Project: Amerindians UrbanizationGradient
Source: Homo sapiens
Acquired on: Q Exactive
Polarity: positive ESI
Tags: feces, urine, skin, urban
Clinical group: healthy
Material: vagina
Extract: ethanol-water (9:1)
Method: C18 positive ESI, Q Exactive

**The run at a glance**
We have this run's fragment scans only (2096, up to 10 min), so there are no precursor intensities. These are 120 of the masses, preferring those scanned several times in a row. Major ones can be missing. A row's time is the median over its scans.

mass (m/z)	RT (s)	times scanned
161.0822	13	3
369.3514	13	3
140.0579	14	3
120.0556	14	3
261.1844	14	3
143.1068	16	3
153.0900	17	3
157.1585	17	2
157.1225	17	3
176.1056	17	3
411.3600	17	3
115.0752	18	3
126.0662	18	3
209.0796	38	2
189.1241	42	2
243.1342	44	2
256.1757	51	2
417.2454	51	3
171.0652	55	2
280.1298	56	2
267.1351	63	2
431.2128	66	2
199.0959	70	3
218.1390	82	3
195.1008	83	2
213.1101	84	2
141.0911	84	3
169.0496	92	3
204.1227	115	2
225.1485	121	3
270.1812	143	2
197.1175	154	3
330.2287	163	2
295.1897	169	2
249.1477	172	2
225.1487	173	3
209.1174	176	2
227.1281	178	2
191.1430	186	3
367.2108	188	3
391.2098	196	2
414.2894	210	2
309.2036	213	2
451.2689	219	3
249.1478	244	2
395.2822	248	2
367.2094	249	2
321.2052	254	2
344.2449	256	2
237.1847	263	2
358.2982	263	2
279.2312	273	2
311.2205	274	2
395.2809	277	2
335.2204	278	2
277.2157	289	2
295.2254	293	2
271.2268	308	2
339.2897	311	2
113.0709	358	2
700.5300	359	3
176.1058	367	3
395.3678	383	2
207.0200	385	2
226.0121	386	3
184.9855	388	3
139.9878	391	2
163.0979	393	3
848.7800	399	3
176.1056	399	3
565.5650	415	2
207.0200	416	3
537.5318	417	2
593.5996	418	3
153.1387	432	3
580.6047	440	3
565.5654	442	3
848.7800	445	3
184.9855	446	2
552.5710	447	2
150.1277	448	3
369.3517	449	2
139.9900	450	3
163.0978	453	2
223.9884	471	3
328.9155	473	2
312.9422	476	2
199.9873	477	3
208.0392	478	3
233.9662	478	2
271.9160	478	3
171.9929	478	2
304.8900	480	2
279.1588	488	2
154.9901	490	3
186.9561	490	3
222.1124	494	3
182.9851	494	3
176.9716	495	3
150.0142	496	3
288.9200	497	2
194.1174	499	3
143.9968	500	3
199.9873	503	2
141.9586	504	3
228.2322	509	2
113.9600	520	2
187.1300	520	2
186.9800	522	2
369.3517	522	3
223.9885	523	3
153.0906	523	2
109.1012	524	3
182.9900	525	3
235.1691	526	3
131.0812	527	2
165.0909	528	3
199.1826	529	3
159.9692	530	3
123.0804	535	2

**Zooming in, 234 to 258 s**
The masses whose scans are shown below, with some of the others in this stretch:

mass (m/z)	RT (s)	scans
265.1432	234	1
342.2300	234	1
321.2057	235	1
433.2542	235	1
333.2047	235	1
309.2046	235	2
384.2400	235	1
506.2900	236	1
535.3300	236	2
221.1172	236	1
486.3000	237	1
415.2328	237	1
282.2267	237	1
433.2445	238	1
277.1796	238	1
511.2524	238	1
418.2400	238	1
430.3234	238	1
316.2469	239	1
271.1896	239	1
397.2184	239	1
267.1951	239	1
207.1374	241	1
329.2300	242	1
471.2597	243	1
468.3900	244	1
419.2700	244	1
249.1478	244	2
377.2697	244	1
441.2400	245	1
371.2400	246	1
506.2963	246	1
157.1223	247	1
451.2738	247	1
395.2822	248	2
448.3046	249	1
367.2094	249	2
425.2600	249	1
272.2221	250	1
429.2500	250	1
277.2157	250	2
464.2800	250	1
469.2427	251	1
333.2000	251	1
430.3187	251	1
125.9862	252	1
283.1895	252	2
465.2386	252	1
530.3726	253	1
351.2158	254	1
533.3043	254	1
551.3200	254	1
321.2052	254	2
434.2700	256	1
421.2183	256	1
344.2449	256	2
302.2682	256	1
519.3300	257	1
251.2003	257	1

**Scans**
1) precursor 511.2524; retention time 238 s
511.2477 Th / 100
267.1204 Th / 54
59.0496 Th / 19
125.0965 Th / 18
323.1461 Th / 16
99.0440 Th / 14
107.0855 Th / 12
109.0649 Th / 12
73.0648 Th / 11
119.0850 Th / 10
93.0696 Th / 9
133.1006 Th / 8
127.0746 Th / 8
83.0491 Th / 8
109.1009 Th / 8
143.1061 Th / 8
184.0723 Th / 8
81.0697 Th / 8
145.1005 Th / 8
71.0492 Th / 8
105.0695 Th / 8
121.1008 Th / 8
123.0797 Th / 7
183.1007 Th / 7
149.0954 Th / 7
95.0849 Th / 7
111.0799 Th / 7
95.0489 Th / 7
Fragments with one fitting formula: 145.1005 C11H13+, 119.0850 C9H11+, 109.1009 C8H13+, 107.0855 C8H11+, 105.0695 C8H9+, 95.0849 C7H11+, 93.0696 C7H9+, 81.0697 C6H9+, 59.0496 C3H7O+. Tentative formulas, best first: C21H39N2O12+ 0.09. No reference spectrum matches.

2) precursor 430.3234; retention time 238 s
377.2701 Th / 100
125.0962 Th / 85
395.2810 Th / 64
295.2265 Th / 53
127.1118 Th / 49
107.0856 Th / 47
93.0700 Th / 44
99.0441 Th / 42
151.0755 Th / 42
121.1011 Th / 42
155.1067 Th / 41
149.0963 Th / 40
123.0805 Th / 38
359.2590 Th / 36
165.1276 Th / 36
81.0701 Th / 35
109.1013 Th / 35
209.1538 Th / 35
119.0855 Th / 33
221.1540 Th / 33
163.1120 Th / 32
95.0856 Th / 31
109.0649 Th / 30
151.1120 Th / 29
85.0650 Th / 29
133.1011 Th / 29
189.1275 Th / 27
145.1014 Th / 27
Fragments with one fitting formula: 145.1014 C11H13+, 119.0855 C9H11+, 109.1013 C8H13+, 107.0856 C8H11+, 95.0856 C7H11+, 93.0700 C7H9+, 81.0701 C6H9+. No confident formula. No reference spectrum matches.

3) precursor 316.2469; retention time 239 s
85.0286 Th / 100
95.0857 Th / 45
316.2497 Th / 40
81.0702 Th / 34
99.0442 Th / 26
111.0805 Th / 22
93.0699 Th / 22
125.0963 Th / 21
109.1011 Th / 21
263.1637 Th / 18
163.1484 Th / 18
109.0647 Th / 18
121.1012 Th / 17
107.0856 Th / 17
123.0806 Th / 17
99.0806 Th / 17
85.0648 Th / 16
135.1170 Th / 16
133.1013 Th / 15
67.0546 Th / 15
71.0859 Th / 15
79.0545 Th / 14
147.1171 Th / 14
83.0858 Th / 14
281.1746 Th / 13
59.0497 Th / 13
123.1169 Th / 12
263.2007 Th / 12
Ion formula C17H34NO4+; adduct and structure open. A better scan would help confirm this.
Peak formulas, by exact mass:
- 59.0497: C3H7O+
- 67.0546: C5H7+
- 71.0859: C5H11+
- 79.0545: C6H7+
- 81.0702: C6H9+
- 83.0858: C6H11+
- 85.0286: C4H5O2+
- 85.0648: C5H9O+
- 93.0699: C7H9+
- 95.0857: C7H11+
- 99.0442: C5H7O2+
- 99.0806: C6H11O+
- 107.0856: C8H11+
- 109.0647: C7H9O+
- 109.1011: C8H13+
- 111.0805: C7H11O+
- 123.1169: C9H15+ (C8H19NO4 lost)
- 135.1170: C10H15+
- 147.1171: C11H15+
- 163.1484: C12H19+
- 263.2007: C17H27O2+ (2 H2O + NH3 lost)
- 316.2497: precursor

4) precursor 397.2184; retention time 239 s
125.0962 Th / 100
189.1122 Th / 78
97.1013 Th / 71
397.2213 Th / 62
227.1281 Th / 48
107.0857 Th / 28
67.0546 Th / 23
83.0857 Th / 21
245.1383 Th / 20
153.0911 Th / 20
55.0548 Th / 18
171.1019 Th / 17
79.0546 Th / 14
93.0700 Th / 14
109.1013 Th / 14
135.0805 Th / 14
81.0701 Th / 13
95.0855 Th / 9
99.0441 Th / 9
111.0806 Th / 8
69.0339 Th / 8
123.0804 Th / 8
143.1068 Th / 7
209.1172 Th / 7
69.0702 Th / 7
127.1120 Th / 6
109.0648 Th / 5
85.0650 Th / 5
Ion formula probably C19H34NaO7+. Another ion of the same compound would help confirm this.
Peak formulas, by exact mass:
- 55.0548: C4H7+
- 67.0546: C5H7+
- 69.0339: C4H5O+
- 69.0702: C5H9+
- 79.0546: C6H7+
- 81.0701: C6H9+
- 83.0857: C6H11+
- 85.0650: C5H9O+
- 93.0700: C7H9+
- 95.0855: C7H11+
- 97.1013: C7H13+
- 99.0441: C5H7O2+
- 107.0857: C8H11+
- 109.0648: C7H9O+
- 109.1013: C8H13+
- 111.0806: C7H11O+
- 127.1120: C8H15O+
- 135.0805: C9H11O+
- 143.1068: C8H15O2+
- 153.0911: C9H13O2+
- 171.1019: C9H15O3+
- 189.1122: C9H17O4+
- 209.1172: C12H17O3+
- 227.1281: C12H19O4+ (C7H15NaO3 lost)
- 245.1383: C12H21O5+ (C7H13NaO2 lost)
- 397.2213: precursor

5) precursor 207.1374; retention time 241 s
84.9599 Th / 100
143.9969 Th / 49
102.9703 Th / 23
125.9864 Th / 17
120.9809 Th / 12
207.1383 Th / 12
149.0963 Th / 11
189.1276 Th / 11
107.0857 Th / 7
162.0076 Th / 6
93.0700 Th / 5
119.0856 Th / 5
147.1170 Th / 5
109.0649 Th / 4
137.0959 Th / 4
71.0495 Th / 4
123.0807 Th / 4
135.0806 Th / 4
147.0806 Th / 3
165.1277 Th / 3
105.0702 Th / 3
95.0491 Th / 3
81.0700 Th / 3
C13H19O2+; most likely C13H18O2 as [M+H]+. No structure assigned. Some main peaks are unassigned, so the spectrum may be mixed.

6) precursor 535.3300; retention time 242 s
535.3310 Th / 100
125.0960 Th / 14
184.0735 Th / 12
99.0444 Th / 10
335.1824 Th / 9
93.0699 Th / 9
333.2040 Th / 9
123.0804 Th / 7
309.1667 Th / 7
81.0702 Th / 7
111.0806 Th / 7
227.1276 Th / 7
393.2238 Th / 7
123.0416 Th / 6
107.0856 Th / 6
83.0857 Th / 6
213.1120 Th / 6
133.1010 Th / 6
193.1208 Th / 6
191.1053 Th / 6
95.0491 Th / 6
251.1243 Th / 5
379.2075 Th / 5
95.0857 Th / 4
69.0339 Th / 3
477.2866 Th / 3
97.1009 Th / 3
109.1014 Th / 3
Fragments with one fitting formula: 109.1014 C8H13+, 107.0856 C8H11+, 99.0444 C5H7O2+, 97.1009 C7H13+, 95.0857 C7H11+, 93.0699 C7H9+, 83.0857 C6H11+, 81.0702 C6H9+, 69.0339 C4H5O+. No confident formula. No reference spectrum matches.

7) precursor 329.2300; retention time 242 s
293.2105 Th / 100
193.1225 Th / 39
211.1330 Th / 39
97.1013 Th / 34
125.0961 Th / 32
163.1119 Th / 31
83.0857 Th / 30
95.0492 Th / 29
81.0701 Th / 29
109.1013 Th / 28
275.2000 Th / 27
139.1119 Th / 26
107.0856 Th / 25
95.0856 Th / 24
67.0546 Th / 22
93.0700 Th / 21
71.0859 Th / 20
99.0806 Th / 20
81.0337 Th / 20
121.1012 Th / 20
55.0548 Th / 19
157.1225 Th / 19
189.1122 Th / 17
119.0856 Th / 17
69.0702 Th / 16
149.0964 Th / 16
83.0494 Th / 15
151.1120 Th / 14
C18H33O5+; most likely C18H32O5 as [M+H]+. No structure assigned.
Peak formulas, by exact mass:
- 55.0548: C4H7+
- 67.0546: C5H7+
- 69.0702: C5H9+
- 71.0859: C5H11+
- 81.0337: C5H5O+
- 81.0701: C6H9+
- 83.0494: C5H7O+
- 83.0857: C6H11+
- 93.0700: C7H9+
- 95.0492: C6H7O+
- 95.0856: C7H11+
- 97.1013: C7H13+
- 99.0806: C6H11O+
- 107.0856: C8H11+
- 109.1013: C8H13+
- 119.0856: C9H11+
- 139.1119: C9H15O+ (C9H18O4 lost)
- 149.0964: C10H13O+
- 151.1120: C10H15O+ (C8H18O4 lost)
- 157.1225: C9H17O2+ (C9H16O3 lost)
- 163.1119: C11H15O+
- 189.1122: C9H17O4+ (C9H16O lost)
- 211.1330: C12H19O3+ (C6H14O2 lost)
- 275.2000: C18H27O2+ (3 H2O lost)
- 293.2105: C18H29O3+ (2 H2O lost)

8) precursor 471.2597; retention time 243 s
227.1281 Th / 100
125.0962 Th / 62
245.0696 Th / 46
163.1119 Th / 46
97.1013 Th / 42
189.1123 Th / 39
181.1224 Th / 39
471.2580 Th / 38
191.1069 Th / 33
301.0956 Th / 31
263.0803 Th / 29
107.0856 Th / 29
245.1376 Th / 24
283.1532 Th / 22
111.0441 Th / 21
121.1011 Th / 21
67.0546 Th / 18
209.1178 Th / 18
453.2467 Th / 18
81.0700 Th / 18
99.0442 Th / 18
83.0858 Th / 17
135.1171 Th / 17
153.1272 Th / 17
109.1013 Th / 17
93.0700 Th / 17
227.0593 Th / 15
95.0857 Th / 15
Ion formula probably C24H39O9+. A better scan would help confirm this.
Peak formulas, by exact mass:
- 67.0546: C5H7+
- 81.0700: C6H9+
- 83.0858: C6H11+
- 93.0700: C7H9+
- 95.0857: C7H11+
- 97.1013: C7H13+
- 99.0442: C5H7O2+
- 107.0856: C8H11+
- 109.1013: C8H13+
- 111.0441: C6H7O2+
- 135.1171: C10H15+
- 153.1272: C10H17O+
- 163.1119: C11H15O+
- 181.1224: C11H17O2+
- 189.1123: C9H17O4+
- 191.1069: C12H15O2+
- 209.1178: C12H17O3+
- 227.1281: C12H19O4+
- 245.1376: C12H21O5+
- 283.1532: C15H23O5+ (C9H16O4 lost)
- 453.2467: C24H37O8+ (H2O lost)
- 471.2580: precursor

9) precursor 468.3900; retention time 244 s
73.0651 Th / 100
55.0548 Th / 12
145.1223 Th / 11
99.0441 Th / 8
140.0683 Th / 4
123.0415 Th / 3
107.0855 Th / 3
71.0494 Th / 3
Ion formula probably C24H54NO7+.
Peak formulas, by exact mass:
- 55.0548: C4H7+
- 73.0651: C4H9O+
- 99.0441: C5H7O2+
- 145.1223: C8H17O2+
Structure candidates for C24H50O7 [M+NH4]+, most likely first:
- OCCCCOCCCCOCCCCOCCCCOCCCCOCCCCO 0.49
- something else 0.51

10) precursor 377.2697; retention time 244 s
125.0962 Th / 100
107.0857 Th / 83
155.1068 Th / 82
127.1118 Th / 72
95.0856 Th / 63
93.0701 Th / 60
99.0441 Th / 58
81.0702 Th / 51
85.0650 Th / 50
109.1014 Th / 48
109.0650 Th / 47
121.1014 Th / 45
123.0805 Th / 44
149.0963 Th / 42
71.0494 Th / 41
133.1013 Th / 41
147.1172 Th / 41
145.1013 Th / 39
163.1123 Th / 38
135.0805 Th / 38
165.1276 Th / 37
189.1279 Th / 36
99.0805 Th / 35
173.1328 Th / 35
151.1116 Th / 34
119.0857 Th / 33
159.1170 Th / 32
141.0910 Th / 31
Ion formula probably C23H37O4+. Another ion of the same compound would help confirm this.
Peak formulas, by exact mass:
- 71.0494: C4H7O+
- 81.0702: C6H9+
- 85.0650: C5H9O+
- 93.0701: C7H9+
- 95.0856: C7H11+
- 99.0441: C5H7O2+
- 99.0805: C6H11O+
- 107.0857: C8H11+
- 109.0650: C7H9O+
- 109.1014: C8H13+
- 119.0857: C9H11+
- 127.1118: C8H15O+
- 135.0805: C9H11O+
- 141.0910: C8H13O2+
- 145.1013: C11H13+
- 147.1172: C11H15+
- 149.0963: C10H13O+
- 151.1116: C10H15O+
- 155.1068: C9H15O2+
- 159.1170: C12H15+
- 163.1123: C11H15O+
- 165.1276: C11H17O+
- 173.1328: C13H17+
- 189.1279: C13H17O+ (C10H20O3 lost)

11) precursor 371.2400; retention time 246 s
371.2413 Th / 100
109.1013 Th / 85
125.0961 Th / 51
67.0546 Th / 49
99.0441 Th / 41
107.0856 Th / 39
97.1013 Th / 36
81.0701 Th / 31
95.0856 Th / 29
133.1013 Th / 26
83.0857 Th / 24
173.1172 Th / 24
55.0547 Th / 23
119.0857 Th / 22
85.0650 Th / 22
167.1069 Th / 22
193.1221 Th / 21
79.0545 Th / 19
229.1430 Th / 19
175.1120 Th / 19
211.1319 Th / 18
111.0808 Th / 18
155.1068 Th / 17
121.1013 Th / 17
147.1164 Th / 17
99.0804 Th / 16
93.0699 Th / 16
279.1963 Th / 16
Ion formula probably C20H35O6+. Another ion of the same compound would help confirm this.
Peak formulas, by exact mass:
- 55.0547: C4H7+
- 67.0546: C5H7+
- 79.0545: C6H7+
- 81.0701: C6H9+
- 83.0857: C6H11+
- 85.0650: C5H9O+
- 93.0699: C7H9+
- 95.0856: C7H11+
- 97.1013: C7H13+
- 99.0441: C5H7O2+
- 99.0804: C6H11O+
- 107.0856: C8H11+
- 109.1013: C8H13+
- 111.0808: C7H11O+
- 119.0857: C9H11+
- 147.1164: C11H15+
- 155.1068: C9H15O2+
- 167.1069: C10H15O2+
- 173.1172: C9H17O3+ (C11H18O3 lost)
- 175.1120: C12H15O+
- 193.1221: C12H17O2+ (C8H18O4 lost)
- 211.1319: C12H19O3+ (C8H16O3 lost)
- 229.1430: C12H21O4+ (C8H14O2 lost)
- 279.1963: C17H27O3+ (C3H8O3 lost)
- 371.2413: precursor

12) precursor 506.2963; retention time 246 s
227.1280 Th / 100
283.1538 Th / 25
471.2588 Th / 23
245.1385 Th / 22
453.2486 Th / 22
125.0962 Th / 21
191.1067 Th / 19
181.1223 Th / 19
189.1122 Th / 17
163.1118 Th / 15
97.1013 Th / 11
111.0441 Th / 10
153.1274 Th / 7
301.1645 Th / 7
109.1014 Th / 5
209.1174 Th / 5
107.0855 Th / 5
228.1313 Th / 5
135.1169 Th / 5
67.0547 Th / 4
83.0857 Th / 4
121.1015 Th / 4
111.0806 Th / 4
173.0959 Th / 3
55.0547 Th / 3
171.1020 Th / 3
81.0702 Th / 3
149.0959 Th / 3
C24H44NO10+; most likely C24H40O10 as [M+NH4]+. No structure assigned.
Peak formulas, by exact mass:
- 67.0547: C5H7+
- 97.1013: C7H13+
- 107.0855: C8H11+
- 109.1014: C8H13+
- 111.0441: C6H7O2+
- 135.1169: C10H15+
- 153.1274: C10H17O+
- 163.1118: C11H15O+
- 181.1223: C11H17O2+
- 189.1122: C9H17O4+
- 191.1067: C12H15O2+
- 209.1174: C12H17O3+
- 227.1280: C12H19O4+
- 245.1385: C12H21O5+
- 283.1538: C15H23O5+
- 301.1645: C15H25O6+
- 453.2486: C24H37O8+ (2 H2O + NH3 lost)
- 471.2588: C24H39O9+ (H2O + NH3 lost)

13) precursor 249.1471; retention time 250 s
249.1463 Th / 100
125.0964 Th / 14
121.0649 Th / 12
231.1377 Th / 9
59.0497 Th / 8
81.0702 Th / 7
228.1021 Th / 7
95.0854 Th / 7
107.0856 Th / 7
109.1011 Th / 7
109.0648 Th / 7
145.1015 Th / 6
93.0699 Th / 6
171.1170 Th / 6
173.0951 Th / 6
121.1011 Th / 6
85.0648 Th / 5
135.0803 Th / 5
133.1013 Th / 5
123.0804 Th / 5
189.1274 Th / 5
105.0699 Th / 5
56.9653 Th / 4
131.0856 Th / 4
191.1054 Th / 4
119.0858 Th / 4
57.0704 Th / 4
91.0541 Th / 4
Mass differences fit H2O to 231.1377. Tentative formulas, best first: C15H21O3+ 0.84. Under C15H21O3+: peaks explained: 231.1377 C15H19O2+, 189.1274 C13H17O+, 171.1170 C13H15+, 145.1015 C11H13+, 135.0803 C9H11O+, 131.0856 C10H11+, 121.0649 C8H9O+, 119.0858 C9H11+, 109.1011 C8H13+, 109.0648 C7H9O+, 107.0856 C8H11+, 105.0699 C8H9+, 95.0854 C7H11+, 93.0699 C7H9+, 91.0541 C7H7+, 85.0648 C5H9O+, 81.0702 C6H9+, 59.0497 C3H7O+, 57.0704 C4H9+. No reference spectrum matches. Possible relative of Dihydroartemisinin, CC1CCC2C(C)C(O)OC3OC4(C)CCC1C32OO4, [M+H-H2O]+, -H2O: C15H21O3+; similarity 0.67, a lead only.

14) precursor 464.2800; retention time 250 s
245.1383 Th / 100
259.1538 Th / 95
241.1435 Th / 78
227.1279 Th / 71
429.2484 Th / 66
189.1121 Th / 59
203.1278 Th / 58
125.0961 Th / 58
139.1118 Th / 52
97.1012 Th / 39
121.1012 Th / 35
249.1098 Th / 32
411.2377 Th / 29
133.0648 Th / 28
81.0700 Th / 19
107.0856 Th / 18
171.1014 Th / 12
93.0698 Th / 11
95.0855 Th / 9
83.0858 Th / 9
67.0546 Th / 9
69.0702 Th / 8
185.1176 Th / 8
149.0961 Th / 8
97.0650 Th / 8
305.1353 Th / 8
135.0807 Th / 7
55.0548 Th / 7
Fragments with one fitting formula: 107.0856 C8H11+, 97.1012 C7H13+, 95.0855 C7H11+, 93.0698 C7H9+, 83.0858 C6H11+, 81.0700 C6H9+, 69.0702 C5H9+, 67.0546 C5H7+, 55.0548 C4H7+. No confident formula. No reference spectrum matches.

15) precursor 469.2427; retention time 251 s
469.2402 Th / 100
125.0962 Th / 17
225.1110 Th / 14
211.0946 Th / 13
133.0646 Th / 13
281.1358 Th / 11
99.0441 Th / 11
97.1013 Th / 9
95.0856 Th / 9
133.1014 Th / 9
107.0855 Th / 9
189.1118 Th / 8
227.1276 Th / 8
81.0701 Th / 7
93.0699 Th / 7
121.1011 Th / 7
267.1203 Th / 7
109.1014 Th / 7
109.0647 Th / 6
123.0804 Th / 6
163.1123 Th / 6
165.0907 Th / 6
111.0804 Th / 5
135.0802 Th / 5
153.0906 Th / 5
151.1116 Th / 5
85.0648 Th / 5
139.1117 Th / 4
Ion formula probably C22H38NaO9+.
Peak formulas, by exact mass:
- 81.0701: C6H9+
- 85.0648: C5H9O+
- 93.0699: C7H9+
- 95.0856: C7H11+
- 97.1013: C7H13+
- 99.0441: C5H7O2+
- 107.0855: C8H11+
- 109.0647: C7H9O+
- 109.1014: C8H13+
- 111.0804: C7H11O+
- 133.0646: C9H9O+
- 135.0802: C9H11O+
- 139.1117: C9H15O+
- 151.1116: C10H15O+
- 153.0906: C9H13O2+
- 163.1123: C11H15O+
- 165.0907: C10H13O2+
- 189.1118: C9H17O4+
- 211.0946: C9H16NaO4+
- 227.1276: C12H19O4+
- 267.1203: C12H20NaO5+
- 281.1358: C13H22NaO5+ (C9H16O4 lost)
- 469.2402: precursor

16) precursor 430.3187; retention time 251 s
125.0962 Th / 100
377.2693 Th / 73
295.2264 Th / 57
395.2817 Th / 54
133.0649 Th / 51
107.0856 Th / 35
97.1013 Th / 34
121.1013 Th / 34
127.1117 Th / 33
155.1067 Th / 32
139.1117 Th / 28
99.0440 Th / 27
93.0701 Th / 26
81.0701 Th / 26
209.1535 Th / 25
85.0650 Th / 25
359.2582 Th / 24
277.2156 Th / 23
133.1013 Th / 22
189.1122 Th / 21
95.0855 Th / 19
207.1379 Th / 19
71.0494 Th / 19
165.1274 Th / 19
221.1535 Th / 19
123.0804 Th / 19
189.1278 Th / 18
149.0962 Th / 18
C23H44NO6+; most likely C23H40O6 as [M+NH4]+. No structure assigned.
Peak formulas, by exact mass:
- 71.0494: C4H7O+
- 81.0701: C6H9+
- 85.0650: C5H9O+
- 93.0701: C7H9+
- 95.0855: C7H11+
- 97.1013: C7H13+
- 99.0440: C5H7O2+
- 107.0856: C8H11+
- 127.1117: C8H15O+
- 133.0649: C9H9O+
- 139.1117: C9H15O+
- 149.0962: C10H13O+
- 155.1067: C9H15O2+
- 165.1274: C11H17O+
- 189.1122: C9H17O4+
- 189.1278: C13H17O+
- 207.1379: C13H19O2+
- 209.1535: C13H21O2+
- 221.1535: C14H21O2+
- 295.2264: C18H31O3+ (C5H13NO3 lost)
- 359.2582: C23H35O3+
- 377.2693: C23H37O4+ (2 H2O + NH3 lost)
- 395.2817: C23H39O5+ (H2O + NH3 lost)

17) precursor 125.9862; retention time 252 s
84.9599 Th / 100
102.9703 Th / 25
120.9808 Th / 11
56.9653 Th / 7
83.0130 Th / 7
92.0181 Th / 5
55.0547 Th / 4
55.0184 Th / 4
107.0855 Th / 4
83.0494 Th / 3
Likely calcium adduct ion: CaC3H4NO2+.

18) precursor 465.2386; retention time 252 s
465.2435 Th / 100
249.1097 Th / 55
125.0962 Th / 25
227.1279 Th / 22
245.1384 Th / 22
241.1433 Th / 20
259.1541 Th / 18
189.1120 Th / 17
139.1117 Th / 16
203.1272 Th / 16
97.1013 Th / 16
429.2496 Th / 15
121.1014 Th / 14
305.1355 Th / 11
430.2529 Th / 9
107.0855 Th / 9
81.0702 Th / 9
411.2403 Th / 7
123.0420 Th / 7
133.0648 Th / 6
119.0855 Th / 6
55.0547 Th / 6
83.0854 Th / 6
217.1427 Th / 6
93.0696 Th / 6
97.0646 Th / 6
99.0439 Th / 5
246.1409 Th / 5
Fragments with one fitting formula: 119.0855 C9H11+, 107.0855 C8H11+, 97.1013 C7H13+, 93.0696 C7H9+, 83.0854 C6H11+, 81.0702 C6H9+, 55.0547 C4H7+. No confident formula. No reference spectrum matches.

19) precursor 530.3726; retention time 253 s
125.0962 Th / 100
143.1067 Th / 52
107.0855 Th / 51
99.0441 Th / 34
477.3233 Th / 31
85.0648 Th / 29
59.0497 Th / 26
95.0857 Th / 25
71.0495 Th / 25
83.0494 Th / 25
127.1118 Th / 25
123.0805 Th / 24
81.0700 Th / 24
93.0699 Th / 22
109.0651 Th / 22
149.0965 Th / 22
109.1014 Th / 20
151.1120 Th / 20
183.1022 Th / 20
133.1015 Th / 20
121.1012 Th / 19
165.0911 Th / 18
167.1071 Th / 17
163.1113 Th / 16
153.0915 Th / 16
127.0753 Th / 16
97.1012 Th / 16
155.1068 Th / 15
C28H52NO8+; most likely C28H48O8 as [M+NH4]+. No structure assigned.
Peak formulas, by exact mass:
- 59.0497: C3H7O+
- 71.0495: C4H7O+
- 81.0700: C6H9+
- 83.0494: C5H7O+
- 85.0648: C5H9O+
- 93.0699: C7H9+
- 95.0857: C7H11+
- 97.1012: C7H13+
- 99.0441: C5H7O2+
- 107.0855: C8H11+
- 109.0651: C7H9O+
- 109.1014: C8H13+
- 127.0753: C7H11O2+
- 127.1118: C8H15O+
- 143.1067: C8H15O2+
- 149.0965: C10H13O+
- 151.1120: C10H15O+
- 153.0915: C9H13O2+
- 155.1068: C9H15O2+
- 163.1113: C11H15O+
- 165.0911: C10H13O2+
- 167.1071: C10H15O2+
- 183.1022: C10H15O3+
- 477.3233: C28H45O6+ (2 H2O + NH3 lost)

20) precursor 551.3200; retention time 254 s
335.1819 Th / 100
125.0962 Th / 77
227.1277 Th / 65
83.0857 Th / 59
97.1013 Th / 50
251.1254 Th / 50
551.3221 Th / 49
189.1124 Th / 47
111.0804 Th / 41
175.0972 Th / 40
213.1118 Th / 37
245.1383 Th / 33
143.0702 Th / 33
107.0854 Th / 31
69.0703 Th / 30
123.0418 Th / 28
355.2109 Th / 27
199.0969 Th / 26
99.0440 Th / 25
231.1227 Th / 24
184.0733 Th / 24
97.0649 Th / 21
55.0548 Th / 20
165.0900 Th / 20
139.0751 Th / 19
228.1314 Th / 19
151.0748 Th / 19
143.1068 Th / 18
C30H47O9+; most likely C30H48O10 as [M+H-H2O]+. No structure assigned. Class: Steroids and steroid derivatives. A better scan would help confirm this.
Peak formulas, by exact mass:
- 55.0548: C4H7+
- 69.0703: C5H9+
- 83.0857: C6H11+
- 97.0649: C6H9O+
- 97.1013: C7H13+
- 99.0440: C5H7O2+
- 107.0854: C8H11+
- 111.0804: C7H11O+
- 139.0751: C8H11O2+
- 143.0702: C7H11O3+
- 143.1068: C8H15O2+
- 151.0748: C9H11O2+
- 175.0972: C8H15O4+
- 189.1124: C9H17O4+
- 199.0969: C10H15O4+
- 213.1118: C11H17O4+
- 227.1277: C12H19O4+
- 231.1227: C11H19O5+
- 245.1383: C12H21O5+
- 355.2109: C19H31O6+ (C11H16O3 lost)
- 551.3221: precursor

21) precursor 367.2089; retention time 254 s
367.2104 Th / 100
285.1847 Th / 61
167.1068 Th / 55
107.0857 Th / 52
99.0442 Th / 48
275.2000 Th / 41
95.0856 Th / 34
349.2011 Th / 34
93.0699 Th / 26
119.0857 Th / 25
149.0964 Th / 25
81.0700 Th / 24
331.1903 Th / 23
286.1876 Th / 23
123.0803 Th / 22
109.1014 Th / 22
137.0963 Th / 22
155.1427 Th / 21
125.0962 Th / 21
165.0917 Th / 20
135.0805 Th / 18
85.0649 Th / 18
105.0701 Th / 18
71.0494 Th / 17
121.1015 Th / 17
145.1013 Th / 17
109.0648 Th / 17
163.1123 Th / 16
Ion formula probably C20H31O6+. Another ion of the same compound would help confirm this.
Peak formulas, by exact mass:
- 71.0494: C4H7O+
- 81.0700: C6H9+
- 85.0649: C5H9O+
- 93.0699: C7H9+
- 95.0856: C7H11+
- 99.0442: C5H7O2+
- 105.0701: C8H9+
- 107.0857: C8H11+
- 109.0648: C7H9O+
- 109.1014: C8H13+
- 119.0857: C9H11+
- 135.0805: C9H11O+
- 137.0963: C9H13O+
- 145.1013: C11H13+
- 149.0964: C10H13O+
- 155.1427: C10H19O+
- 163.1123: C11H15O+
- 165.0917: C10H13O2+
- 167.1068: C10H15O2+
- 275.2000: C18H27O2+ (C2H4O4 lost)
- 285.1847: C19H25O2+
- 331.1903: C20H27O4+ (2 H2O lost)
- 349.2011: C20H29O5+ (H2O lost)
- 367.2104: precursor

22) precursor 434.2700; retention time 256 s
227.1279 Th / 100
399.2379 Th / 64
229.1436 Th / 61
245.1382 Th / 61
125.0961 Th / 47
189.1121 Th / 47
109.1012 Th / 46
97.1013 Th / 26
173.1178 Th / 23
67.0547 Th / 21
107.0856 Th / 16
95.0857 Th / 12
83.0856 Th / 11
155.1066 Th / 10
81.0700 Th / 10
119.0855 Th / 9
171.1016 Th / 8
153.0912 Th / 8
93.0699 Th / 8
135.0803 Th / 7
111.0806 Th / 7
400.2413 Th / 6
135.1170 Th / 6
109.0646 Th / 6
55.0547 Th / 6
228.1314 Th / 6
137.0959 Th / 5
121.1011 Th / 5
Fragments with one fitting formula: 173.1178 C9H17O3+, 135.1170 C10H15+, 119.0855 C9H11+, 109.1012 C8H13+, 107.0856 C8H11+, 97.1013 C7H13+, 95.0857 C7H11+, 93.0699 C7H9+, 83.0856 C6H11+, 81.0700 C6H9+, 67.0547 C5H7+, 55.0547 C4H7+. No confident formula. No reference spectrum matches.

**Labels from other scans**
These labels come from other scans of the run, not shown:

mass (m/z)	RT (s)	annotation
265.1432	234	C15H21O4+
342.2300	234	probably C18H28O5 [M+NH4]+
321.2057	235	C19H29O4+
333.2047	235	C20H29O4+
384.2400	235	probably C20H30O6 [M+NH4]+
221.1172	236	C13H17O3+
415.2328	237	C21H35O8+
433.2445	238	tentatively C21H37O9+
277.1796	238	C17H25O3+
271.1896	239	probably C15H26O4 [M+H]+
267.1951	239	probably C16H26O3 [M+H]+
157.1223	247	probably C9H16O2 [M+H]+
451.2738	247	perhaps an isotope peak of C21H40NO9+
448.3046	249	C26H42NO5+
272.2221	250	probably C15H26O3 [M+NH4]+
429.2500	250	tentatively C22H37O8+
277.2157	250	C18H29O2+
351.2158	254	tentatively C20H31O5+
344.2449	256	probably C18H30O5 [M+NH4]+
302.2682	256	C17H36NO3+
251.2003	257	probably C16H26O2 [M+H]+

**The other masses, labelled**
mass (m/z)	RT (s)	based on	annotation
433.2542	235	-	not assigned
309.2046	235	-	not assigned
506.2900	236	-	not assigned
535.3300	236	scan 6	not assigned
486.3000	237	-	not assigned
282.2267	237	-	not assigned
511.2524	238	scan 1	not assigned
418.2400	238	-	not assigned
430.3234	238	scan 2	not assigned
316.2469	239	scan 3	probably C17H34NO4+
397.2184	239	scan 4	tentatively C19H34NaO7+
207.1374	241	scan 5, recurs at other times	probably C13H18O2 [M+H]+ (the spectrum may be mixed) (perhaps background, or a peak's tail)
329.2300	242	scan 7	probably C18H32O5 [M+H]+
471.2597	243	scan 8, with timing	probably [M+H-H2O]+ of the molecule that gives 506.2963 (C24H40O10)
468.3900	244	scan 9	tentatively C24H54NO7+
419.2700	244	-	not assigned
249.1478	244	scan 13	not assigned
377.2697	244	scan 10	tentatively C23H37O4+
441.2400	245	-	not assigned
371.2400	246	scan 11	tentatively C20H35O6+
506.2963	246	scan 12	probably C24H40O10 [M+NH4]+
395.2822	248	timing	probably [M+H-H2O]+ of the molecule that gives 430.3187 (C23H40O6)
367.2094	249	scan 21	tentatively C20H31O6+
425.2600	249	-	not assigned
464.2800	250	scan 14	not assigned
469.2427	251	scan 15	tentatively C22H38NaO9+
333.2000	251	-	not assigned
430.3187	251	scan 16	probably C23H40O6 [M+NH4]+
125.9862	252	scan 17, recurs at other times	probably a calcium adduct ion (perhaps background, or a peak's tail)
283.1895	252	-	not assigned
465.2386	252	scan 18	not assigned
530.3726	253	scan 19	probably C28H48O8 [M+NH4]+
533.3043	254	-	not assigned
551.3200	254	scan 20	probably C30H48O10 [M+H-H2O]+
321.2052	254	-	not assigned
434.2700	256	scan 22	not assigned
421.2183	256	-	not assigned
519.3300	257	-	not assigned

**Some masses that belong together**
- At 246 s, 2 masses probably come from one molecule, C24H40O10: 506.2963 [M+NH4]+ and 471.2597 [M+H-H2O]+.
- At 251 s, 2 masses probably come from one molecule, C23H40O6: 430.3187 [M+NH4]+ and 395.2822 [M+H-H2O]+.